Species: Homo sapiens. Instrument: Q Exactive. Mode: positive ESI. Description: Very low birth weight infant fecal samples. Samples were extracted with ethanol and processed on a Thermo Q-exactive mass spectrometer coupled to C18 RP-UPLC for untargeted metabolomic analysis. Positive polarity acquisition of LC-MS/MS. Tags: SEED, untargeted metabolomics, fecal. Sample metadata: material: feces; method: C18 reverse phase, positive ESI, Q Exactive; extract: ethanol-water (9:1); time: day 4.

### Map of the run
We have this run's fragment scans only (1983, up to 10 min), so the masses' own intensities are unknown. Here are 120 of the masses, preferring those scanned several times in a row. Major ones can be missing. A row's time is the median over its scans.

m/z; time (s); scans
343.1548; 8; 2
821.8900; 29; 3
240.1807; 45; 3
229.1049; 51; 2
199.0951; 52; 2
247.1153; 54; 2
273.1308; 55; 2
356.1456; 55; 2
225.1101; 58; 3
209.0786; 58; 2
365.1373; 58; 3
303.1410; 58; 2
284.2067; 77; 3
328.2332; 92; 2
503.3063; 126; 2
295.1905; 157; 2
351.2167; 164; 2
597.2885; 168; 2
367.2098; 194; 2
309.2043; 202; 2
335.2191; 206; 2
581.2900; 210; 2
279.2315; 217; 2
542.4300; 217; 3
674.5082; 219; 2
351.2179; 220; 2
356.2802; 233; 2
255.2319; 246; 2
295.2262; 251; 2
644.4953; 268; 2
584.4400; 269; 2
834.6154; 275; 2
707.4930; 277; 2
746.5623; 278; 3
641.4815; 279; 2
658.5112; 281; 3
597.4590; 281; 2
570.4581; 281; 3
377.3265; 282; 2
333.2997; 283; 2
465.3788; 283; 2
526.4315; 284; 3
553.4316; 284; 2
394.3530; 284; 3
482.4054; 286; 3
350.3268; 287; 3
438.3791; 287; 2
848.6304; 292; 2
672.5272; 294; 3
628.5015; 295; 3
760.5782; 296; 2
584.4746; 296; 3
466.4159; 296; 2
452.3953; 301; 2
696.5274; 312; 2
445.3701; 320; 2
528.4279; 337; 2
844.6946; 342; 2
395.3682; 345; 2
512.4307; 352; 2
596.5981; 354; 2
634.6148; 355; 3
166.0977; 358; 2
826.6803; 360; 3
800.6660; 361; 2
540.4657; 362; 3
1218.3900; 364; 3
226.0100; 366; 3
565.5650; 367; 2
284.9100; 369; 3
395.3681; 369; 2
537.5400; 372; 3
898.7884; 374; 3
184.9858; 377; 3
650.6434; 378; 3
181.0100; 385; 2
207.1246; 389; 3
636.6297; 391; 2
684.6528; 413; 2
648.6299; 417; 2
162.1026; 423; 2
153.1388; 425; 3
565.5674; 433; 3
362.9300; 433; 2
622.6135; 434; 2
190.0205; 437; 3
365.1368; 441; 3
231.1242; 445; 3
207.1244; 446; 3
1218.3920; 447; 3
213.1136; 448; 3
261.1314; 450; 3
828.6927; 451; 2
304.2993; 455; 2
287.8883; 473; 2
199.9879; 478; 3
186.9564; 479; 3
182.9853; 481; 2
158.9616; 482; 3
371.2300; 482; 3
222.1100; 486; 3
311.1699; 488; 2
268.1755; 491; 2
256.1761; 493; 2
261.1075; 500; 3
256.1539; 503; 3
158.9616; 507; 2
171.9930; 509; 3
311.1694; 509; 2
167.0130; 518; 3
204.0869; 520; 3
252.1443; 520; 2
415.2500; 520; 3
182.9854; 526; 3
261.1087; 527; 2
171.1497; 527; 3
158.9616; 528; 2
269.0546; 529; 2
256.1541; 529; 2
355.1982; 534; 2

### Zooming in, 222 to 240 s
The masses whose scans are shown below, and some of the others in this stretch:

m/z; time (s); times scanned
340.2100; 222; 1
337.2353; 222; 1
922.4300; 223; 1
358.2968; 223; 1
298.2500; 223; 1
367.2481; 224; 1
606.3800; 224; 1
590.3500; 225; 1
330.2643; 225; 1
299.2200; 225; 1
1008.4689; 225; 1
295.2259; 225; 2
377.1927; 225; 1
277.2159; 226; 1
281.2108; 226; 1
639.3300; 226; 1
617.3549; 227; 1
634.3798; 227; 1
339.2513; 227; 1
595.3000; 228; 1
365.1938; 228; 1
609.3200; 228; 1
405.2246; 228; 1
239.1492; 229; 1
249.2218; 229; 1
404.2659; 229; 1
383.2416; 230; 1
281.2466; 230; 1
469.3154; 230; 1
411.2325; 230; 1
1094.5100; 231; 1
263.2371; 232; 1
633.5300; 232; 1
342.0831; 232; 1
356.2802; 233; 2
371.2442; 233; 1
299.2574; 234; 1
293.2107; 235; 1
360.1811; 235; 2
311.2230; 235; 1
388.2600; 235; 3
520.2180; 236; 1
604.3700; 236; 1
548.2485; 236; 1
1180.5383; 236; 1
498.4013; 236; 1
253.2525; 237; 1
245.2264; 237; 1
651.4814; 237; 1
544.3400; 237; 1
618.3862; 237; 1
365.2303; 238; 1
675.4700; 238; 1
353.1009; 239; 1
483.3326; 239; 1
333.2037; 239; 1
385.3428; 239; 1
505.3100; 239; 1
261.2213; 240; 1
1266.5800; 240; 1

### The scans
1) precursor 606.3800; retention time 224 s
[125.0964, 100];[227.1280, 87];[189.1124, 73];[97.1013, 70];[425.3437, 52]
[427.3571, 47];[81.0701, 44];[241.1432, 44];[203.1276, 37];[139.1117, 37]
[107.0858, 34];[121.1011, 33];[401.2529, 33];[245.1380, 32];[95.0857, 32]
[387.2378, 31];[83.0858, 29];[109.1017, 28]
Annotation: Small ions: 121.1011 C9H13+, 109.1017 C8H13+, 107.0858 C8H11+, 97.1013 C7H13+, 95.0857 C7H11+, 83.0858 C6H11+, 81.0701 C6H9+. No formula scored well. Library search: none.

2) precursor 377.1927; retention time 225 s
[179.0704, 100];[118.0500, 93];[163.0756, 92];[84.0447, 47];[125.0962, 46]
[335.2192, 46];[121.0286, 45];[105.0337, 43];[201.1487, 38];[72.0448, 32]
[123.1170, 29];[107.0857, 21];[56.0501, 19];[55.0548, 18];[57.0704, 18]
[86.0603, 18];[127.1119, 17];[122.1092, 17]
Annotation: Small ions: 123.1170 C9H15+, 118.0500 C4H8NO3+, 107.0857 C8H11+, 86.0603 C4H8NO+, 84.0447 C4H6NO+, 72.0448 C3H6NO+, 57.0704 C4H9+, 56.0501 C3H6N+, 55.0548 C4H7+. Possible markers: 84.0447 (glutamate or glutamine fragment). No formula scored well. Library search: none.

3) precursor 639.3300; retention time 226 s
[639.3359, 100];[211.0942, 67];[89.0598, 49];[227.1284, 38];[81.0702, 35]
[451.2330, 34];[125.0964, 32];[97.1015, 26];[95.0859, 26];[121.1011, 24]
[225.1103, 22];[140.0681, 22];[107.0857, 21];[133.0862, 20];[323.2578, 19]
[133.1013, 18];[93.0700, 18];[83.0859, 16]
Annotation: Small ions: 121.1011 C9H13+, 107.0857 C8H11+, 97.1015 C7H13+, 95.0859 C7H11+, 93.0700 C7H9+, 89.0598 C4H9O2+, 83.0859 C6H11+, 81.0702 C6H9+. Possible markers: 89.0598 (polyethylene glycol unit). No formula scored well. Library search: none.

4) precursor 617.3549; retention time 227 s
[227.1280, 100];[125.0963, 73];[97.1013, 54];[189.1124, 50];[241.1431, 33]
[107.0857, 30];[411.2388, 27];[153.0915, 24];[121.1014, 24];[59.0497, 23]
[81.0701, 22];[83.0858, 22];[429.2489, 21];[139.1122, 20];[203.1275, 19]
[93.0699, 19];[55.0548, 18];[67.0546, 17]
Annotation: Tentative composition C31H53O12+.
Peak assignments:
429.2489: C22H37O8+
411.2388: C22H35O7+
241.1431: C13H21O4+
227.1280: C12H19O4+
203.1275: C10H19O4+
189.1124: C9H17O4+
153.0915: C9H13O2+
139.1122: C9H15O+
125.0963: C8H13O+
121.1014: C9H13+
107.0857: C8H11+
97.1013: C7H13+
93.0699: C7H9+
83.0858: C6H11+
81.0701: C6H9+
67.0546: C5H7+
59.0497: C3H7O+
55.0548: C4H7+

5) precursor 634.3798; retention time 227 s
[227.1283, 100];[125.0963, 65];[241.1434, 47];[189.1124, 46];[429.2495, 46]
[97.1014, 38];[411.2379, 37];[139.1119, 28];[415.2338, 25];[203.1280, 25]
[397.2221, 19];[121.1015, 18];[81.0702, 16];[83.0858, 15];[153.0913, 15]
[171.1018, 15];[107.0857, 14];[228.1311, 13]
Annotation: Tentative composition C31H56NO12+.
Peak assignments:
429.2495: C22H37O8+
415.2338: C21H35O8+
411.2379: C22H35O7+
397.2221: C21H33O7+
241.1434: C13H21O4+
227.1283: C12H19O4+
203.1280: C10H19O4+
189.1124: C9H17O4+
171.1018: C9H15O3+
153.0913: C9H13O2+
139.1119: C9H15O+
125.0963: C8H13O+
121.1015: C9H13+
107.0857: C8H11+
97.1014: C7H13+
83.0858: C6H11+
81.0702: C6H9+

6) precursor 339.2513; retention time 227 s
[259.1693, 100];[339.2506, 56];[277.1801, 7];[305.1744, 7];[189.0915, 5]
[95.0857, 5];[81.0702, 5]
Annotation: Candidate ion formulas, none certain: C20H35O4+, score 0.81. Top candidate: [M+H]+ of C20H34O4. Assuming C20H35O4+: peaks explained: 277.1801 C17H25O3+, 259.1693 C17H23O2+, 95.0857 C7H11+, 81.0702 C6H9+. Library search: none.

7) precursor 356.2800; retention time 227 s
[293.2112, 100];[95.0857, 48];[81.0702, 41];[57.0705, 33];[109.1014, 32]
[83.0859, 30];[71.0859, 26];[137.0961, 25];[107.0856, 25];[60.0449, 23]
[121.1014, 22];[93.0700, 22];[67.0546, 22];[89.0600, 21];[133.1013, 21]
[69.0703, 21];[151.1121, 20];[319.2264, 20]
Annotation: Tentative composition C20H38NO4+. (p = 0.80).
Peak assignments:
293.2112: C18H29O3+
151.1121: C10H15O+
137.0961: C9H13O+
121.1014: C9H13+
109.1014: C8H13+
107.0856: C8H11+
95.0857: C7H11+
93.0700: C7H9+
83.0859: C6H11+
81.0702: C6H9+
71.0859: C5H11+
69.0703: C5H9+
67.0546: C5H7+
57.0705: C4H9+

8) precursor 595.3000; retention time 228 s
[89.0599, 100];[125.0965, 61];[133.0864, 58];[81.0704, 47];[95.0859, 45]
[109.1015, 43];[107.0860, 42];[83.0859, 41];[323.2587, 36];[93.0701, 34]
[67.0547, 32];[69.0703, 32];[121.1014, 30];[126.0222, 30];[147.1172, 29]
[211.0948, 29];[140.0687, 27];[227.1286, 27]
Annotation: Small ions: 147.1172 C11H15+, 121.1014 C9H13+, 109.1015 C8H13+, 107.0860 C8H11+, 95.0859 C7H11+, 93.0701 C7H9+, 89.0599 C4H9O2+, 83.0859 C6H11+, 81.0704 C6H9+, 69.0703 C5H9+, 67.0547 C5H7+. Possible markers: 89.0599 (polyethylene glycol unit). No formula scored well. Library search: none.

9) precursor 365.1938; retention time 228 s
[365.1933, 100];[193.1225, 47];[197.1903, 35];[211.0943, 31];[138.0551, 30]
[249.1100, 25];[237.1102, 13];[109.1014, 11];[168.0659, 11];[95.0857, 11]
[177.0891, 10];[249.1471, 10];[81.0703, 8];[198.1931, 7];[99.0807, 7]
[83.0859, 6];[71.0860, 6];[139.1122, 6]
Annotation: Likely formula C18H30O6 ([M+Na]+, ion C18H30NaO6+). A better scan would help confirm this. (p = 0.83).
Peak assignments:
365.1933: C18H30NaO6+ (precursor)
249.1471: C13H22NaO3+
249.1100: C12H18NaO4+
237.1102: C11H18NaO4+
211.0943: C9H16NaO4+
197.1903: C13H25O+
193.1225: C12H17O2+
177.0891: C9H14NaO2+
139.1122: C9H15O+
109.1014: C8H13+
99.0807: C6H11O+
95.0857: C7H11+
83.0859: C6H11+
81.0703: C6H9+
71.0860: C5H11+

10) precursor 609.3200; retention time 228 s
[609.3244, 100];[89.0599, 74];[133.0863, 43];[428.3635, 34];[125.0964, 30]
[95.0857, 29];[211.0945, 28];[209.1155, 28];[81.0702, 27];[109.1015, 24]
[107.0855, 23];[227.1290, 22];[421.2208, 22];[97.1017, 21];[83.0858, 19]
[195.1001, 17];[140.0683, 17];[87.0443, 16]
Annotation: Tentative composition C30H50NaO11+. Another ion of the same compound would help confirm this. (p = 0.70).
Peak assignments:
609.3244: C30H50NaO11+ (precursor)
227.1290: C12H19O4+
211.0945: C9H16NaO4+
209.1155: C10H18NaO3+
195.1001: C9H16NaO3+
125.0964: C8H13O+
109.1015: C8H13+
107.0855: C8H11+
97.1017: C7H13+
95.0857: C7H11+
89.0599: C4H9O2+
87.0443: C4H7O2+
83.0858: C6H11+
81.0702: C6H9+

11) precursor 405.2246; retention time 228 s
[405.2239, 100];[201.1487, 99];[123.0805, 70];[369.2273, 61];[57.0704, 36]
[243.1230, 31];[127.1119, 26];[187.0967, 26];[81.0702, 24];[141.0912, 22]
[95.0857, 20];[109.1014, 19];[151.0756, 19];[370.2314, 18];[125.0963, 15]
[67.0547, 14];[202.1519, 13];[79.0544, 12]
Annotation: Tentative composition C21H34NaO6+. Another ion of the same compound would help confirm this. (p = 0.67).
Peak assignments:
405.2239: C21H34NaO6+ (precursor)
243.1230: C12H19O5+
201.1487: C11H21O3+
187.0967: C9H15O4+
151.0756: C9H11O2+
141.0912: C8H13O2+
127.1119: C8H15O+
125.0963: C8H13O+
123.0805: C8H11O+
109.1014: C8H13+
95.0857: C7H11+
81.0702: C6H9+
79.0544: C6H7+
67.0547: C5H7+
57.0704: C4H9+

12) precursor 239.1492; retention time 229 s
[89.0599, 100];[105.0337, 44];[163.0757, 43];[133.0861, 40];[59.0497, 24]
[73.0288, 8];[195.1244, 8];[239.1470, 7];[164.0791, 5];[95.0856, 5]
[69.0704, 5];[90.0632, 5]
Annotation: [M+H]+ of C10H22O6; probably pentaethylene glycol, OCCOCCOCCOCCOCCO or a near isomer. (p = 0.72). Likely class: Organooxygen compounds.
Peak assignments:
239.1470: C10H23O6+ (precursor)
105.0337: C7H5O+
95.0856: C7H11+
89.0599: C4H9O2+
73.0288: C3H5O2+
69.0704: C5H9+
59.0497: C3H7O+
Chance of each structure for C10H22O6 [M+H]+:
pentaethylene glycol, OCCOCCOCCOCCOCCO, p=0.45
none of these, p=0.55

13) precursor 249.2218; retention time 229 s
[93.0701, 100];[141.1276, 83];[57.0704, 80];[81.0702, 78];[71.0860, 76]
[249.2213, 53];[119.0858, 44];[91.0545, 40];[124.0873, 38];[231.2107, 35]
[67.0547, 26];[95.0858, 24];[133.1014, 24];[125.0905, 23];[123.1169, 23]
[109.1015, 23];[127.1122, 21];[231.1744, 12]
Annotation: The ion is C17H29O+. (p = 0.99).
Peak assignments:
249.2213: C17H29O+ (precursor)
231.2107: C17H27+
141.1276: C9H17O+
127.1122: C8H15O+
123.1169: C9H15+
119.0858: C9H11+
109.1015: C8H13+
95.0858: C7H11+
93.0701: C7H9+
91.0545: C7H7+
81.0702: C6H9+
71.0860: C5H11+
67.0547: C5H7+
57.0704: C4H9+

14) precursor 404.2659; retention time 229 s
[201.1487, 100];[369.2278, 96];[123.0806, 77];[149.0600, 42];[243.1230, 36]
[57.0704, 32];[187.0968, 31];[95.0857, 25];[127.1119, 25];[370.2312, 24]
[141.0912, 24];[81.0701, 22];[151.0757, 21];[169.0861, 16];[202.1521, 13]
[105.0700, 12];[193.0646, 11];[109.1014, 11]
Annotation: Likely formula C20H34O7 ([M+NH4]+, ion C20H38NO7+). A better scan would help confirm this. (p = 0.72).
Peak assignments:
369.2278: C20H33O6+
243.1230: C12H19O5+
201.1487: C11H21O3+
193.0646: C14H9O+
187.0968: C9H15O4+
169.0861: C9H13O3+
151.0757: C9H11O2+
149.0600: C9H9O2+
141.0912: C8H13O2+
127.1119: C8H15O+
123.0806: C8H11O+
109.1014: C8H13+
105.0700: C8H9+
95.0857: C7H11+
81.0701: C6H9+
57.0704: C4H9+

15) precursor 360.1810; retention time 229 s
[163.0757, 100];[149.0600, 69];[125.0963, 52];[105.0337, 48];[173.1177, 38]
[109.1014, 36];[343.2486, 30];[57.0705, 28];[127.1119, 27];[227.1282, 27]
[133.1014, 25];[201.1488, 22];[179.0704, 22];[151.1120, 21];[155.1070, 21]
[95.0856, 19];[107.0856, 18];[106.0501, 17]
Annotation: Tentative composition C20H26NO5+. (p = 0.55).
Peak assignments:
227.1282: C12H19O4+
201.1488: C11H21O3+
179.0704: C10H11O3+
173.1177: C9H17O3+
163.0757: C10H11O2+
155.1070: C9H15O2+
151.1120: C10H15O+
149.0600: C9H9O2+
127.1119: C8H15O+
125.0963: C8H13O+
109.1014: C8H13+
107.0856: C8H11+
106.0501: C3H8NO3+
105.0337: C7H5O+
95.0856: C7H11+
57.0705: C4H9+
Chance of each structure for C20H22O5 [M+NH4]+:
Di(propylene glycol) dibenzoate, CC(COCC(C)OC(=O)c1ccccc1)OC(=O)c1ccccc1, p=0.14
none of these, p=0.86

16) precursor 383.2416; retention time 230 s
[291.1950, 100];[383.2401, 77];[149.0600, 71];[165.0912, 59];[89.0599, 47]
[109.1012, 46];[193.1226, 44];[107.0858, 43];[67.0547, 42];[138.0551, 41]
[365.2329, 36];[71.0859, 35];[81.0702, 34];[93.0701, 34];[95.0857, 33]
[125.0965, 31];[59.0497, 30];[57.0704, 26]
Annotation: Precursor loses H2O to 365.2329. Candidate ion formulas, none certain: C21H35O6+, score 0.86. Assuming C21H35O6+: peaks explained: 365.2329 C21H33O5+, 291.1950 C18H27O3+, 193.1226 C12H17O2+, 165.0912 C10H13O2+, 149.0600 C9H9O2+, 125.0965 C8H13O+, 109.1012 C8H13+, 107.0858 C8H11+, 95.0857 C7H11+, 93.0701 C7H9+, 81.0702 C6H9+, 71.0859 C5H11+, 67.0547 C5H7+, 59.0497 C3H7O+, 57.0704 C4H9+. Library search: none. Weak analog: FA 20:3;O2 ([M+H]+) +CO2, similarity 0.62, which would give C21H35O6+.

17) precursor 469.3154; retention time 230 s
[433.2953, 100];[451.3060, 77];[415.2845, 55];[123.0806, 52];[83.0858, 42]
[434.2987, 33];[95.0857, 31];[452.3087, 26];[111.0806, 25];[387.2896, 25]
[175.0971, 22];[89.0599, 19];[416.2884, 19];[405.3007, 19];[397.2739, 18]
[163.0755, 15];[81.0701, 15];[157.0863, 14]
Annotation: The ion is best explained as C26H45O7+.
Peak assignments:
451.3060: C26H43O6+
433.2953: C26H41O5+
415.2845: C26H39O4+
405.3007: C25H41O4+
397.2739: C26H37O3+
387.2896: C25H39O3+
175.0971: C8H15O4+
163.0755: C10H11O2+
157.0863: C8H13O3+
123.0806: C8H11O+
111.0806: C7H11O+
95.0857: C7H11+
83.0858: C6H11+
81.0701: C6H9+

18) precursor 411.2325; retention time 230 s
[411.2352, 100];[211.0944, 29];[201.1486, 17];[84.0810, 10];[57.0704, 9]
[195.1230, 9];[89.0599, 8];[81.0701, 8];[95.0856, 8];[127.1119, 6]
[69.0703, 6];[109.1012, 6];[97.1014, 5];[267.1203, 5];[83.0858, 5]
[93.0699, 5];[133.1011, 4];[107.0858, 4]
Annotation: Small ions: 109.1012 C8H13+, 107.0858 C8H11+, 97.1014 C7H13+, 95.0856 C7H11+, 93.0699 C7H9+, 89.0599 C4H9O2+, 84.0810 C5H10N+, 83.0858 C6H11+, 81.0701 C6H9+, 69.0703 C5H9+, 57.0704 C4H9+. Possible markers: 89.0599 (polyethylene glycol unit), 84.0810 (lysine or pipecolate immonium). No formula scored well. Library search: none.

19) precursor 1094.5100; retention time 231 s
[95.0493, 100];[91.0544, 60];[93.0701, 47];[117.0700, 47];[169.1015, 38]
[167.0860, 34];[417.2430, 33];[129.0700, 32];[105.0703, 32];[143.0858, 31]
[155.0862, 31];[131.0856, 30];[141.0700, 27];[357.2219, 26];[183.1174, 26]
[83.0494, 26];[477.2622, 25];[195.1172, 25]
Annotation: Small ions: 169.1015 C13H13+, 155.0862 C12H11+, 143.0858 C11H11+, 141.0700 C11H9+, 131.0856 C10H11+, 129.0700 C10H9+, 117.0700 C9H9+, 105.0703 C8H9+, 93.0701 C7H9+, 91.0544 C7H7+. Possible markers: 91.0544 (benzyl or tropylium). No formula scored well. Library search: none.

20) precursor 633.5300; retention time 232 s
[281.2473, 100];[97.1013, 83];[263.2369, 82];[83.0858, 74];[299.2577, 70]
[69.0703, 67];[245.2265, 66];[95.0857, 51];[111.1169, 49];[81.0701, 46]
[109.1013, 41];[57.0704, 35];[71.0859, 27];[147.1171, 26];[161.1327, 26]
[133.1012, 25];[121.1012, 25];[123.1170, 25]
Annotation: The ion is C36H73O8+. (p = 0.99). Likely class: Fatty Acyls.
Peak assignments:
299.2577: C18H35O3+
281.2473: C18H33O2+
263.2369: C18H31O+
245.2265: C18H29+
161.1327: C12H17+
147.1171: C11H15+
123.1170: C9H15+
121.1012: C9H13+
111.1169: C8H15+
109.1013: C8H13+
97.1013: C7H13+
95.0857: C7H11+
83.0858: C6H11+
81.0701: C6H9+
71.0859: C5H11+
69.0703: C5H9+
57.0704: C4H9+

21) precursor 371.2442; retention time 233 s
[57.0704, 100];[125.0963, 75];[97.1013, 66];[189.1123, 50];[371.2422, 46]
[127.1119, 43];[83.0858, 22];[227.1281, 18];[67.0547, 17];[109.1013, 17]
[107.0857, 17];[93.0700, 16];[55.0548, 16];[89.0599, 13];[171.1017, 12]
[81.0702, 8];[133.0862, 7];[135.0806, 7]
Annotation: Tentative composition C20H35O6+. (p = 0.88).
Peak assignments:
371.2422: C20H35O6+ (precursor)
227.1281: C12H19O4+
189.1123: C9H17O4+
171.1017: C9H15O3+
135.0806: C9H11O+
127.1119: C8H15O+
125.0963: C8H13O+
109.1013: C8H13+
107.0857: C8H11+
97.1013: C7H13+
93.0700: C7H9+
89.0599: C4H9O2+
83.0858: C6H11+
81.0702: C6H9+
67.0547: C5H7+
57.0704: C4H9+
55.0548: C4H7+

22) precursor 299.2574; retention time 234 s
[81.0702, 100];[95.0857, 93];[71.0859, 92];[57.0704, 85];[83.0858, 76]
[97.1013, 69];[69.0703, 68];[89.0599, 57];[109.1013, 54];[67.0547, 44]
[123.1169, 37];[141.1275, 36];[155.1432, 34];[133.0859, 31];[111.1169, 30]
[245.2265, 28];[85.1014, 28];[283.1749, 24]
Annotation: Likely formula C18H34O3 ([M+H]+, ion C18H35O3+). (p = 0.84). Likely class: Fatty Acyls.
Peak assignments:
245.2265: C18H29+
155.1432: C10H19O+
141.1275: C9H17O+
123.1169: C9H15+
111.1169: C8H15+
109.1013: C8H13+
97.1013: C7H13+
95.0857: C7H11+
85.1014: C6H13+
83.0858: C6H11+
81.0702: C6H9+
71.0859: C5H11+
69.0703: C5H9+
67.0547: C5H7+
57.0704: C4H9+
Chance of each structure for C18H34O3 [M+H]+:
9-Oxooctadecanoic acid, CCCCCCCCCC(=O)CCCCCCCC(=O)O, p=0.46
10-Oxooctadecanoic acid, CCCCCCCCC(=O)CCCCCCCCC(=O)O, p=0.05
FA 18:1+1O, CCCCCCCCC1OC1CCCCCCCC(=O)O, p=0.04
none of these, p=0.45

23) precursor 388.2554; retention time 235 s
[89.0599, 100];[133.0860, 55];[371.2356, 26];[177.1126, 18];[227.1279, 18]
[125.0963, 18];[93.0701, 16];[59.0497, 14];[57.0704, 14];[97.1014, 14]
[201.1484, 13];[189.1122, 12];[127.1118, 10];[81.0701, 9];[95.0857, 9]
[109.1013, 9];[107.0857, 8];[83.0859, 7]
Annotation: [M+NH4]+ of C16H34O9, probably Octaethylene glycol, OCCOCCOCCOCCOCCOCCOCCOCCO. A better scan would help confirm this. (p = 0.72).
Peak assignments:
201.1484: C11H21O3+
189.1122: C9H17O4+
177.1126: C8H17O4+ (piece *CCOCCOCCOCCO)
127.1118: C8H15O+
125.0963: C8H13O+
109.1013: C8H13+
107.0857: C8H11+
97.1014: C7H13+
95.0857: C7H11+
93.0701: C7H9+
89.0599: C4H9O2+ (piece *CCOCCO)
83.0859: C6H11+
81.0701: C6H9+
59.0497: C3H7O+
57.0704: C4H9+
Chance of each structure for C16H34O9 [M+NH4]+:
Octaethylene glycol, OCCOCCOCCOCCOCCOCCOCCOCCO, p=0.72
none of these, p=0.28

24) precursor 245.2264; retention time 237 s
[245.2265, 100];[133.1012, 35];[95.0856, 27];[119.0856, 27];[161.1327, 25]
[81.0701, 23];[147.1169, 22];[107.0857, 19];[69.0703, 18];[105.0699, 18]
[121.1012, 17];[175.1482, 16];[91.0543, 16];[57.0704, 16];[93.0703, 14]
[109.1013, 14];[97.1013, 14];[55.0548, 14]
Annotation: The ion is C18H29+. (p = 1.00).
Peak assignments:
245.2265: C18H29+ (precursor)
175.1482: C13H19+
161.1327: C12H17+
147.1169: C11H15+
121.1012: C9H13+
119.0856: C9H11+
109.1013: C8H13+
107.0857: C8H11+
105.0699: C8H9+
97.1013: C7H13+
95.0856: C7H11+
93.0703: C7H9+
91.0543: C7H7+
81.0701: C6H9+
69.0703: C5H9+
57.0704: C4H9+
55.0548: C4H7+

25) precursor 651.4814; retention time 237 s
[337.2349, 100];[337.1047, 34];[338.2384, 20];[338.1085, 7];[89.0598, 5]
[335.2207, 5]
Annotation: The ion is C36H68NaO8+. (p = 0.98).
Peak assignments:
337.2349: C18H34NaO4+

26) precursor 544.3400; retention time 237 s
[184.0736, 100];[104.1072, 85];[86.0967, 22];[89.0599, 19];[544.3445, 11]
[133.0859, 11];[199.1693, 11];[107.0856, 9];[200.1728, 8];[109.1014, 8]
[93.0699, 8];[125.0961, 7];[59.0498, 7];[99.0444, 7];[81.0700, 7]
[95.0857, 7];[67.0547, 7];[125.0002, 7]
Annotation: lysophosphatidylcholine; LPC 20:4; C28H50NO7P; [M+H]+.
Peak assignments:
544.3445: C28H51NO7P+ (precursor)
199.1693: C12H23O2+
184.0736: C5H15NO4P+
125.0961: C8H13O+
125.0002: C2H6O4P+
109.1014: C8H13+
107.0856: C8H11+
104.1072: C5H14NO+
99.0444: C5H7O2+
95.0857: C7H11+
93.0699: C7H9+
86.0967: C5H12N+
81.0700: C6H9+
67.0547: C5H7+
59.0498: C3H7O+

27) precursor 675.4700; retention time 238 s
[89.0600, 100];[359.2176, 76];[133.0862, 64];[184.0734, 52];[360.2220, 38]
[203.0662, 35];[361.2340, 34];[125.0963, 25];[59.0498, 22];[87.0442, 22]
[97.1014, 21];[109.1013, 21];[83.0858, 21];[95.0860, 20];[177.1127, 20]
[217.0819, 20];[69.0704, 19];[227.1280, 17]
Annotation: Small ions: 109.1013 C8H13+, 97.1014 C7H13+, 95.0860 C7H11+, 89.0600 C4H9O2+, 87.0442 C4H7O2+, 83.0858 C6H11+, 69.0704 C5H9+, 59.0498 C3H7O+. Possible markers: 89.0600 (polyethylene glycol unit). No formula scored well. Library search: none.

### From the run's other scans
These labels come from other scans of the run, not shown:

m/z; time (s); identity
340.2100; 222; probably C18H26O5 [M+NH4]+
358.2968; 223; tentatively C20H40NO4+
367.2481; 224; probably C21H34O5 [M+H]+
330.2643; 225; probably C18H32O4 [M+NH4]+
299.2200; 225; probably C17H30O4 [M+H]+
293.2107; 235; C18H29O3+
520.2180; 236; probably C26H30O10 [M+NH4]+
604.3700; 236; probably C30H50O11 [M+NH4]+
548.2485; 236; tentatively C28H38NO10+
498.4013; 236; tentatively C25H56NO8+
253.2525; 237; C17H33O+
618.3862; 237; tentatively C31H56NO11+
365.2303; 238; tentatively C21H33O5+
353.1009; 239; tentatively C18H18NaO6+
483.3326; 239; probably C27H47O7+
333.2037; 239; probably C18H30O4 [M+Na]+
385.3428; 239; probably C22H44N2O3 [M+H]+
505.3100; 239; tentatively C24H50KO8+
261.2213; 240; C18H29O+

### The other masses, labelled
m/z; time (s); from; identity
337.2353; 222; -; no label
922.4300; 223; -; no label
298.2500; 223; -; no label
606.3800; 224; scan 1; no label
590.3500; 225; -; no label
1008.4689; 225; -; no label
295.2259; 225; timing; probably [M+H-H2O]+ of the molecule that gives 330.2643 (C18H32O4)
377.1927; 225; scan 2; no label
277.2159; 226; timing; probably [M+H-2H2O]+ of the molecule that gives 330.2643 (C18H32O4)
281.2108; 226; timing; probably [M+H-H2O]+ of the molecule that gives 299.2200 (C17H30O4)
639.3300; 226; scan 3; no label
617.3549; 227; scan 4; tentatively C31H53O12+
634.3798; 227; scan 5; tentatively C31H56NO12+
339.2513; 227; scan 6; no label
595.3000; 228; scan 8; no label
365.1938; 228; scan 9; probably C18H30O6 [M+Na]+
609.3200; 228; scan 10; tentatively C30H50NaO11+
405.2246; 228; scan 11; tentatively C21H34NaO6+
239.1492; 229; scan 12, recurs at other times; likely pentaethylene glycol or an isomer, C10H22O6 [M+H]+, usually a lab contaminant (perhaps background, or a peak's tail)
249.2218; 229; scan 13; C17H29O+
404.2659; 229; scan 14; probably C20H34O7 [M+NH4]+
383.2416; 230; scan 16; no label
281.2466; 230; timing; probably [M+H-H2O]+ of the molecule that gives 299.2574 (C18H34O3)
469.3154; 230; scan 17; C26H45O7+
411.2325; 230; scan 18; no label
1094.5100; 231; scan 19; no label
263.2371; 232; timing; probably [M+H-2H2O]+ of the molecule that gives 299.2574 (C18H34O3)
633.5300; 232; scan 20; C36H73O8+
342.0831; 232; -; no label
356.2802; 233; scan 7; tentatively C20H38NO4+
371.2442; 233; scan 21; tentatively C20H35O6+
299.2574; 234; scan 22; probably C18H34O3 [M+H]+
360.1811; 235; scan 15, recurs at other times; tentatively C20H26NO5+ (perhaps background, or a peak's tail)
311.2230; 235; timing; probably [M+H]+ of the molecule that gives 333.2037 (C18H30O4)
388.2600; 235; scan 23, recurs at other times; likely Octaethylene glycol, C16H34O9 [M+NH4]+, usually a lab contaminant (perhaps background, or a peak's tail)
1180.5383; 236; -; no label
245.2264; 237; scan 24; C18H29+
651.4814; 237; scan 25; C36H68NaO8+
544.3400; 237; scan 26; LPC 20:4, C28H50NO7P [M+H]+
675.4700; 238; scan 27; no label
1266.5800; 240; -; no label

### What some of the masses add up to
- At 225 s, 3 masses probably come from one molecule, C18H32O4: 330.2643 [M+NH4]+, 295.2259 [M+H-H2O]+ and 277.2159 [M+H-2H2O]+.
- At 225 s, 2 masses probably come from one molecule, C17H30O4: 299.2200 [M+H]+ and 281.2108 [M+H-H2O]+.
- At 234 s, 3 masses probably come from one molecule, C18H34O3: 299.2574 [M+H]+, 281.2466 [M+H-H2O]+ and 263.2371 [M+H-2H2O]+.
- At 239 s, 2 masses probably come from one molecule, C18H30O4: 333.2037 [M+Na]+ and 311.2230 [M+H]+.